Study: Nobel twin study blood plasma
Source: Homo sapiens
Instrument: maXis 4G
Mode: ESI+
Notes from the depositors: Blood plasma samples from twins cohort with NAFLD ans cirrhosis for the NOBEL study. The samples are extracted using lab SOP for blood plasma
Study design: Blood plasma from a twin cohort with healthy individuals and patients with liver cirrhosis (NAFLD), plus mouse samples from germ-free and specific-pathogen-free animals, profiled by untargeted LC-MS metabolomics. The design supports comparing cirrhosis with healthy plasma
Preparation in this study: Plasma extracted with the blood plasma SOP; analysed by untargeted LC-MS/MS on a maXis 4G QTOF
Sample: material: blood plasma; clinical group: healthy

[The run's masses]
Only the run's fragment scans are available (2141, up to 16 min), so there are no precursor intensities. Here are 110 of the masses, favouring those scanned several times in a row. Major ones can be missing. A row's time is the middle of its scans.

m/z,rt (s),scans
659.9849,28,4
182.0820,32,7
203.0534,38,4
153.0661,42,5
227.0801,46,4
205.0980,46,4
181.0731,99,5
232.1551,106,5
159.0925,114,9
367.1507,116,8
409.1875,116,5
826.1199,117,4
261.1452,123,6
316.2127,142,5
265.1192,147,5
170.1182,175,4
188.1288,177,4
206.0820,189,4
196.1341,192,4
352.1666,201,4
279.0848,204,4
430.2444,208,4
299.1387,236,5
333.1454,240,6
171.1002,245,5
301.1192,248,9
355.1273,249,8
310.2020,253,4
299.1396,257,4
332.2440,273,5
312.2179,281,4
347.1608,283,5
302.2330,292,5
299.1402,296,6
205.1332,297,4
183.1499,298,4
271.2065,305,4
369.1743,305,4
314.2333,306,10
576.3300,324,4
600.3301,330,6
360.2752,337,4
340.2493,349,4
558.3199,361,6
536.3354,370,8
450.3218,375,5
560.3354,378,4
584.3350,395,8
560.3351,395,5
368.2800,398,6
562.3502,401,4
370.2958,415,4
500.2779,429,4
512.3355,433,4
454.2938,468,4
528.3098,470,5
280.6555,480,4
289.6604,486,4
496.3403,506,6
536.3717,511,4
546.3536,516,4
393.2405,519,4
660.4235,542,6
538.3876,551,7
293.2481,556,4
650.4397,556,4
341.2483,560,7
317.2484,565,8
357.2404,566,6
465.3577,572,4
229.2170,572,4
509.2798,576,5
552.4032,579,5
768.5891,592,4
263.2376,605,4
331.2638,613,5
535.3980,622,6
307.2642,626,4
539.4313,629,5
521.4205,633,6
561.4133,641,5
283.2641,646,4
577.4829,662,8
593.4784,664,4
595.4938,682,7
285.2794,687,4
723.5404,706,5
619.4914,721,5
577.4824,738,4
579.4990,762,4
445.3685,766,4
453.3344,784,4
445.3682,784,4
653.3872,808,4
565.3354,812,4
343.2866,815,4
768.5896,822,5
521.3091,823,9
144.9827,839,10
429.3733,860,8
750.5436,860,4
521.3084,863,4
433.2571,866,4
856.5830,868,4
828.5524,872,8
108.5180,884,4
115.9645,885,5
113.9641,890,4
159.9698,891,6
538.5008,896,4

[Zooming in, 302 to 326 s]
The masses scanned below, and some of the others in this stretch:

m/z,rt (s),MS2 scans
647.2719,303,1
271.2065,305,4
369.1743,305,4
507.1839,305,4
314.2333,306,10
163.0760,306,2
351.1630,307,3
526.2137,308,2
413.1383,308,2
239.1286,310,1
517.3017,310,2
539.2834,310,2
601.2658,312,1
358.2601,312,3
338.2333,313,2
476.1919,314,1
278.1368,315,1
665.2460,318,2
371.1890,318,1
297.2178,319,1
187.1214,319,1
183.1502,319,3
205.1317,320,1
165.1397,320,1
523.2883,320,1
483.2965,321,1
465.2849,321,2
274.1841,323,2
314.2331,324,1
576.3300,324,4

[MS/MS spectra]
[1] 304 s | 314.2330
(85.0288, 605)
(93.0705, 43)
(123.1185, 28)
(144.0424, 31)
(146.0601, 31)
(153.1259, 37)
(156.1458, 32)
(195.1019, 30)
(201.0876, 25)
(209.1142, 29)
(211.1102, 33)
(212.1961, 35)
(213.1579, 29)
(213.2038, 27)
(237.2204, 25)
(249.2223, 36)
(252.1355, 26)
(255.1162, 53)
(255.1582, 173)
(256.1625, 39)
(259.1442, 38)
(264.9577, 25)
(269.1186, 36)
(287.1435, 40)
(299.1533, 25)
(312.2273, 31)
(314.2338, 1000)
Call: Composition C17H32NO4+; not identified further. Confidence 0.99. Likely class: Fatty Acyls.
Annotated peaks:
- 85.0288 = C4H5O2+
- 93.0705 = C7H9+
- 146.0601 = C9H8NO+

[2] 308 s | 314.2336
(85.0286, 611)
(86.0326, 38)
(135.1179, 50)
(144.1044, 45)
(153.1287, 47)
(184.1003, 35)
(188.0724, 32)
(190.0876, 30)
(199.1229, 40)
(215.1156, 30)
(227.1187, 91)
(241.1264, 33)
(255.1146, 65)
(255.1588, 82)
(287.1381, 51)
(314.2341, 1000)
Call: Composition C17H32NO4+; not identified further. Confidence 0.99.
Annotated peaks:
- 85.0286 = C4H5O2+
- 135.1179 = C10H15+
- 153.1287 = C10H17O+
- 314.2341 = C17H32NO4+ precursor

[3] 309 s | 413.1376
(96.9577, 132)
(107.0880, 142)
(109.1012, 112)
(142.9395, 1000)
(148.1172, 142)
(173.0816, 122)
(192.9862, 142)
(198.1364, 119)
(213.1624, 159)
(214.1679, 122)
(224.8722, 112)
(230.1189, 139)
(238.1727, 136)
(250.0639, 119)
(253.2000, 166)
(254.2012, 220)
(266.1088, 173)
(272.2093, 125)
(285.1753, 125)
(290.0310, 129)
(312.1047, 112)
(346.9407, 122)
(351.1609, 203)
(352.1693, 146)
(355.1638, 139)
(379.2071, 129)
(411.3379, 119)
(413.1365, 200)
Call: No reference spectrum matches. No confident formula. By mass alone: 109.1012 C8H13+.

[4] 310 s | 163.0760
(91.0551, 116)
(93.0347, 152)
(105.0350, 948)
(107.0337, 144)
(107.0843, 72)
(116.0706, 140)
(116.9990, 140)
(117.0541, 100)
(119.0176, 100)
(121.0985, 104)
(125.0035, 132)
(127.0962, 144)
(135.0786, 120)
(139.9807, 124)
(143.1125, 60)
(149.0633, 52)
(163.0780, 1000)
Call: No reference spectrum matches. No confident formula. By mass alone: 91.0551 C7H7+.

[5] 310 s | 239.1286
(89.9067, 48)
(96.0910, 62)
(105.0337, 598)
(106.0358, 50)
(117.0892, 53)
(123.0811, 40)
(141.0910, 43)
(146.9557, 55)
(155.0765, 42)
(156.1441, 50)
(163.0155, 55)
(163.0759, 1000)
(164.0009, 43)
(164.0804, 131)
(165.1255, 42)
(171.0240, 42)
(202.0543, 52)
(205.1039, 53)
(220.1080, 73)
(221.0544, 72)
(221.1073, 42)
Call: C13H19O4+; most likely C13H18O4 as [M+H]+. No structure assigned. Confidence 0.93. Likely class: Benzene and substituted derivatives. A better scan would help confirm this.
Annotated peaks:
- 105.0337 = C7H5O+
- 123.0811 = C8H11O+
- 141.0910 = C8H13O2+
- 163.0759 = C10H11O2+
Structure candidates for C13H18O4 [M+H]+, most likely first:
- 1-(2-hydroxypropoxy)propan-2-yl benzoate, CC(O)COCC(C)OC(=O)c1ccccc1, p=17%
- 1-(1-hydroxypropan-2-yloxy)propan-2-yl benzoate, CC(CO)OCC(C)OC(=O)c1ccccc1, p=8%
- 2-(2-hydroxypropoxy)propyl benzoate, CC(O)COC(C)COC(=O)c1ccccc1, p=8%
- 3-(3-hydroxypropoxy)propyl benzoate, O=C(OCCCOCCCO)c1ccccc1, p=5%
- 2-(1-hydroxypropan-2-yloxy)propyl benzoate, CC(CO)OC(C)COC(=O)c1ccccc1, p=4%
- other, p=58%

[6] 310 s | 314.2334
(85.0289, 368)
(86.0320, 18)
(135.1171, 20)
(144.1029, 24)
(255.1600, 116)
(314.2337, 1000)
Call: CAR 10:1, C17H31NO4, [M+H]+; acylcarnitine by its class-specific fragments.
Annotated peaks:
- 85.0289 = C4H5O2+
- 135.1171 = C10H15+
- 144.1029 = C7H14NO2+
- 255.1600 = C14H23O4+
- 314.2337 = C17H32NO4+ precursor

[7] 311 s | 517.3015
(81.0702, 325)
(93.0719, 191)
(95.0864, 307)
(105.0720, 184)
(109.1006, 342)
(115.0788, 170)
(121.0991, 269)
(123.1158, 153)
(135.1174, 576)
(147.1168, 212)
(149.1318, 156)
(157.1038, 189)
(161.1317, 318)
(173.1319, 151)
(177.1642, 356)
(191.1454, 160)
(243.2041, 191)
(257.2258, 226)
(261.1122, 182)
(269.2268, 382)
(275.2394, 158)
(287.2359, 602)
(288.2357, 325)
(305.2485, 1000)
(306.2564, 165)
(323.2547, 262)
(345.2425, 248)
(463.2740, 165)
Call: Composition C26H45O10+; not identified further.

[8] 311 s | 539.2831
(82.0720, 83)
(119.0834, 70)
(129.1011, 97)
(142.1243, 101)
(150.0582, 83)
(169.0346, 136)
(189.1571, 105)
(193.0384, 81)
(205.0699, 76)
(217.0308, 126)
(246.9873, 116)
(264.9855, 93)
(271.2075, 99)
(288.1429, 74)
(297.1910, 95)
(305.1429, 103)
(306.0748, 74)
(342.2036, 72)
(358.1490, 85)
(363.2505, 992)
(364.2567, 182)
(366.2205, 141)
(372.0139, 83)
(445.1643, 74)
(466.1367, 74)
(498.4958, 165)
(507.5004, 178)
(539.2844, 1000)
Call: Best ion formula, uncertain: C26H44NaO10+. Confidence 0.80.
Annotated peaks:
- 169.0346 = C4H9O7+
- 205.0699 = C6H14NaO6+
- 271.2075 = C19H27O+
- 297.1910 = C13H29O7+
- 363.2505 = C20H36NaO4+
- 366.2205 = C24H30O3+•
- 539.2844 = C26H44NaO10+ precursor

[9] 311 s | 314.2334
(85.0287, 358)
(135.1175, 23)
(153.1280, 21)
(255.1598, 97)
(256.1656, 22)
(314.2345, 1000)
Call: Composition C17H32NO4+; not identified further. Confidence 1.00. Likely class: Fatty Acyls.
Annotated peaks:
- 85.0287 = C4H5O2+
- 135.1175 = C10H15+
- 153.1280 = C10H17O+
- 255.1598 = C14H23O4+
- 314.2345 = C17H32NO4+ precursor

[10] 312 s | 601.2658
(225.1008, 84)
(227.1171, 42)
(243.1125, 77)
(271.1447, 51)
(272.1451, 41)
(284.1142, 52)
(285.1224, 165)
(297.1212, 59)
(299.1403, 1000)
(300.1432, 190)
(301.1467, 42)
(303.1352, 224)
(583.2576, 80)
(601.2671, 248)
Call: C33H37N4O7+; most likely C33H36N4O7 as [M+H]+. No structure assigned. Confidence 0.90. Likely class: Tetrapyrroles and derivatives.
Annotated peaks:
- 271.1447 = C16H19N2O2+
- 272.1451 = C20H18N+
- 284.1142 = C13H18NO6+
- 285.1224 = C13H19NO6+•
- 297.1212 = C12H17N4O5+
- 299.1403 = C17H19N2O3+
- 303.1352 = C16H19N2O4+
- 583.2576 = C33H35N4O6+
- 601.2671 = C33H37N4O7+ precursor

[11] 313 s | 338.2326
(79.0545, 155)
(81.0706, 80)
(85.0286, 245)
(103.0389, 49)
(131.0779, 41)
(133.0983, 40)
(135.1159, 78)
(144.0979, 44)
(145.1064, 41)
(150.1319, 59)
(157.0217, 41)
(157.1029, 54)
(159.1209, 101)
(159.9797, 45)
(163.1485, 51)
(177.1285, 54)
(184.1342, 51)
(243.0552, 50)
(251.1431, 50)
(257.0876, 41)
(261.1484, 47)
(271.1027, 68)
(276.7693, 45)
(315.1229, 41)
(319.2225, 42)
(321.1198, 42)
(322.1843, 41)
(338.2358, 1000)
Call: Best ion formula, uncertain: C19H32NO4+.

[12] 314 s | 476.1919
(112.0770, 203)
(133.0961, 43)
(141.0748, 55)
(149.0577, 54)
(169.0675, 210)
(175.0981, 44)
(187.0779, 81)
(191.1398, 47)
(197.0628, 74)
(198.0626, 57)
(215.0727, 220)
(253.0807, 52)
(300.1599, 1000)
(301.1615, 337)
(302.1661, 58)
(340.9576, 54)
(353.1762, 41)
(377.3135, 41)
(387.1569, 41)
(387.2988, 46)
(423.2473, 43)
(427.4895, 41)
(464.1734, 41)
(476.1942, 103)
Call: Best ion formula, uncertain: C24H30NO9+. Confidence 0.55.
Annotated peaks:
- 112.0770 = C6H10NO+
- 175.0981 = C8H15O4+
- 198.0626 = C5H12NO7+
- 300.1599 = C18H22NO3+
- 353.1762 = C22H25O4+
- 476.1942 = C24H30NO9+ precursor

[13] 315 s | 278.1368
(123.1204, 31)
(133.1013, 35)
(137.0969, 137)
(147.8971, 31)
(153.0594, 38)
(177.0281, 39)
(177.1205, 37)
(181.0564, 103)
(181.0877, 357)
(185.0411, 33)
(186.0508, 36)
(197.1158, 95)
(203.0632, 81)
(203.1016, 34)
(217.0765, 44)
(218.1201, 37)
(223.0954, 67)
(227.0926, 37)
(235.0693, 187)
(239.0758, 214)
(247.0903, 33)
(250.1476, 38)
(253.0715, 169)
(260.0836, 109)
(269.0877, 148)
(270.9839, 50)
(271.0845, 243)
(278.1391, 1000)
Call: Best ion formula, uncertain: C13H21NNaO4+.

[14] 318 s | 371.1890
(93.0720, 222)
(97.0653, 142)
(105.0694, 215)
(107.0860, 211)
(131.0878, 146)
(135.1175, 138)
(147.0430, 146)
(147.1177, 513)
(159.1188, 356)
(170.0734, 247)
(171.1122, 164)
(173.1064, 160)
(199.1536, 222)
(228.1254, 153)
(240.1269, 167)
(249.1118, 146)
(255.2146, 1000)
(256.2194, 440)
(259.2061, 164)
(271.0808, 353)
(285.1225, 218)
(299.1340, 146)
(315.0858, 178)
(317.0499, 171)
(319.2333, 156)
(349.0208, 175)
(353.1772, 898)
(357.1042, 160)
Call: Best ion formula, uncertain: C19H31O5S+.

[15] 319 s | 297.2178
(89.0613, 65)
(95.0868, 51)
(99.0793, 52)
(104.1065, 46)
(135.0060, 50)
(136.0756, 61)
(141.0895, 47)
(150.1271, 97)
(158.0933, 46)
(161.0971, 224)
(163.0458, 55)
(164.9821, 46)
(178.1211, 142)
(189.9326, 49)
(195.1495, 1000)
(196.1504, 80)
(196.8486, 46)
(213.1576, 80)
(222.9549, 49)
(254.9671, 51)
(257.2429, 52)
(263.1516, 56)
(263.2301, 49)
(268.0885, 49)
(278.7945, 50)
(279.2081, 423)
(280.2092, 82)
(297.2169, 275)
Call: C16H29N2O3+; most likely C16H28N2O3 as [M+H]+. No structure assigned. Confidence 0.85.
Annotated peaks:
- 95.0868 = C7H11+
- 104.1065 = C5H14NO+
- 136.0756 = C8H10NO+
- 161.0971 = C11H13O+
- 195.1495 = C11H19N2O+
- 279.2081 = C16H27N2O2+
- 297.2169 = C16H29N2O3+ precursor

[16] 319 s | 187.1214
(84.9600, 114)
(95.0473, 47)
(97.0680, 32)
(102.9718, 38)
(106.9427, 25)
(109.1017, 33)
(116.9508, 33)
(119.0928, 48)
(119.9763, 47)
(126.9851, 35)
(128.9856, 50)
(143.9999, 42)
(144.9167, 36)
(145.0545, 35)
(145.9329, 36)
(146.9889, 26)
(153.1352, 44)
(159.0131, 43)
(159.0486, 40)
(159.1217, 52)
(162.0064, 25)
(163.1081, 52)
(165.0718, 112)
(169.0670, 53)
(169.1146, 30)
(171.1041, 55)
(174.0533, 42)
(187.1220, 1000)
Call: Best ion formula, uncertain: C10H16N2Na+. Another ion of the same compound would help confirm this.

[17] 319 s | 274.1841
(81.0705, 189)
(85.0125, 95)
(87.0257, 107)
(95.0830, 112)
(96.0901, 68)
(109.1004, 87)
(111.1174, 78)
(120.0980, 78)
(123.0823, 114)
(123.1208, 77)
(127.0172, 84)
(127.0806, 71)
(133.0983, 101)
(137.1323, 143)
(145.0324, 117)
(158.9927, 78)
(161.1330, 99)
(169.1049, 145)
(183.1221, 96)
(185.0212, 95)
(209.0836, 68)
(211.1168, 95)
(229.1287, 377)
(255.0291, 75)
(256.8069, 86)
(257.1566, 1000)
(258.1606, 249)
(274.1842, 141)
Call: Best ion formula, uncertain: C14H28NO2S+. A better scan would help confirm this.

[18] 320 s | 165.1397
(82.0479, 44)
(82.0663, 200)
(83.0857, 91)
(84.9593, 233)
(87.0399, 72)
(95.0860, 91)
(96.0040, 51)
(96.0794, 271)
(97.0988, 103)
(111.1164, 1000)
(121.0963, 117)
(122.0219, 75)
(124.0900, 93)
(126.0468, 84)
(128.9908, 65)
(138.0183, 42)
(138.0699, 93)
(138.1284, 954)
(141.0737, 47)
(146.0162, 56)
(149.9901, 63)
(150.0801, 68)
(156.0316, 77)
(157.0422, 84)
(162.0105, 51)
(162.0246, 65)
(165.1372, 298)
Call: C10H17N2+; most likely C10H16N2 as [M+H]+. No structure assigned. A better scan would help confirm this. Confidence 0.71.
Annotated peaks:
- 82.0663 = C5H8N+
- 83.0857 = C6H11+
- 95.0860 = C7H11+
- 111.1164 = C8H15+
- 138.1284 = C9H16N+

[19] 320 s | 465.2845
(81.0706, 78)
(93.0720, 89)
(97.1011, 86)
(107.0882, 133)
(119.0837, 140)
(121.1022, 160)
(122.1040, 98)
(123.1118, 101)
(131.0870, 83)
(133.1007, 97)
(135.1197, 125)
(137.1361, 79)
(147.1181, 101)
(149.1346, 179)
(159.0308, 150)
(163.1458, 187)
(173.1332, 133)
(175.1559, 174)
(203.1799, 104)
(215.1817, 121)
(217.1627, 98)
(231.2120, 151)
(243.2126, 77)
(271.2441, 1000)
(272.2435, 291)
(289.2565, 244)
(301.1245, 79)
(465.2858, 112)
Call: Best ion formula, uncertain: C26H41O7+.

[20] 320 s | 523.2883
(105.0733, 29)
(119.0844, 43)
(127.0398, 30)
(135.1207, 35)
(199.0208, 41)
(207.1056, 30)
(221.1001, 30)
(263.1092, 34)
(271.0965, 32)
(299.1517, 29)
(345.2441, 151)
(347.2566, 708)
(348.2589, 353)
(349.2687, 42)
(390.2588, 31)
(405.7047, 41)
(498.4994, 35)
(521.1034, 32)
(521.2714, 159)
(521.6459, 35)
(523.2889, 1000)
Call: Best ion formula, uncertain: C26H44NaO9+. Confidence 0.79.
Annotated peaks:
- 127.0398 = C6H7O3+
- 299.1517 = C15H23O6+
- 345.2441 = C22H33O3+
- 347.2566 = C20H36NaO3+
- 523.2889 = C26H44NaO9+ precursor

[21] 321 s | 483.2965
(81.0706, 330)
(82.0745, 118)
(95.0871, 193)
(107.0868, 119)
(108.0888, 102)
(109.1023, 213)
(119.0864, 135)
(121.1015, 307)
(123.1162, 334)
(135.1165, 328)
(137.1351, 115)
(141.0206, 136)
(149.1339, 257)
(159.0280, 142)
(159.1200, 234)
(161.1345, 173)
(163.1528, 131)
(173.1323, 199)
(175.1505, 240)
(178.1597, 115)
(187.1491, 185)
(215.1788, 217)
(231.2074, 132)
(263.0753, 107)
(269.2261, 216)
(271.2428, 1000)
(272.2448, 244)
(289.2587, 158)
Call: Best ion formula, uncertain: C26H43O8+. Another ion of the same compound would help confirm this.

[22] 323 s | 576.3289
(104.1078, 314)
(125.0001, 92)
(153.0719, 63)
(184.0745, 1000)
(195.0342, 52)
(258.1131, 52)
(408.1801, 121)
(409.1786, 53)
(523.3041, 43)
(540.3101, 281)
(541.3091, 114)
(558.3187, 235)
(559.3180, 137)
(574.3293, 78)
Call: Tentatively the lipid LPC 20:4;O2 (C28H50NO9P, [M+H]+). Confidence 0.68.
Annotated peaks:
- 104.1078 = C5H14NO+
- 125.0001 = C2H6O4P+
- 184.0745 = C5H15NO4P+
- 258.1131 = C15H16NO3+
- 408.1801 = C17H31NO8P+
- 523.3041 = C25H48O9P+
- 540.3101 = C28H47NO7P+

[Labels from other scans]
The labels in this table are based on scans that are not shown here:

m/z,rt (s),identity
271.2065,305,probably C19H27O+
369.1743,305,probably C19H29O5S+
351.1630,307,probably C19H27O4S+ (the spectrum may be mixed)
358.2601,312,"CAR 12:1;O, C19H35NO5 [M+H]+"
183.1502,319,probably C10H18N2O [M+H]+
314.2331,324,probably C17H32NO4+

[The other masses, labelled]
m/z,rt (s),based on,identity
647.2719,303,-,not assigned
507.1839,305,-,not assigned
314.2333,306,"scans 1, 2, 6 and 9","CAR 10:1, C17H31NO4 [M+H]+"
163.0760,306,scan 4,not assigned
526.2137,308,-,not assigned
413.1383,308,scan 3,not assigned
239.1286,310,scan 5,probably C13H18O4 [M+H]+
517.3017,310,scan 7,probably C26H45O10+
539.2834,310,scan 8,tentatively C26H44NaO10+
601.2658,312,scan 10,probably C33H36N4O7 [M+H]+
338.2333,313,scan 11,tentatively C19H32NO4+
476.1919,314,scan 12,tentatively C24H30NO9+
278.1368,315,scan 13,tentatively C13H21NNaO4+
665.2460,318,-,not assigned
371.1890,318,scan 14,tentatively C19H31O5S+
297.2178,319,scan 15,probably C16H28N2O3 [M+H]+
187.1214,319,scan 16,tentatively C10H16N2Na+
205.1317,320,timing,probably [M+Na]+ of the molecule that gives 183.1502 (C10H18N2O)
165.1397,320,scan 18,probably C10H16N2 [M+H]+
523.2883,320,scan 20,tentatively C26H44NaO9+
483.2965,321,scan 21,tentatively C26H43O8+
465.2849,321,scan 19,tentatively C26H41O7+
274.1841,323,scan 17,tentatively C14H28NO2S+
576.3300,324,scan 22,"tentatively LPC 20:4;O2, C28H50NO9P [M+H]+"

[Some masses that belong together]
- At 319 s, 2 masses probably come from one molecule, C10H18N2O: 183.1502 [M+H]+ and 205.1317 [M+Na]+.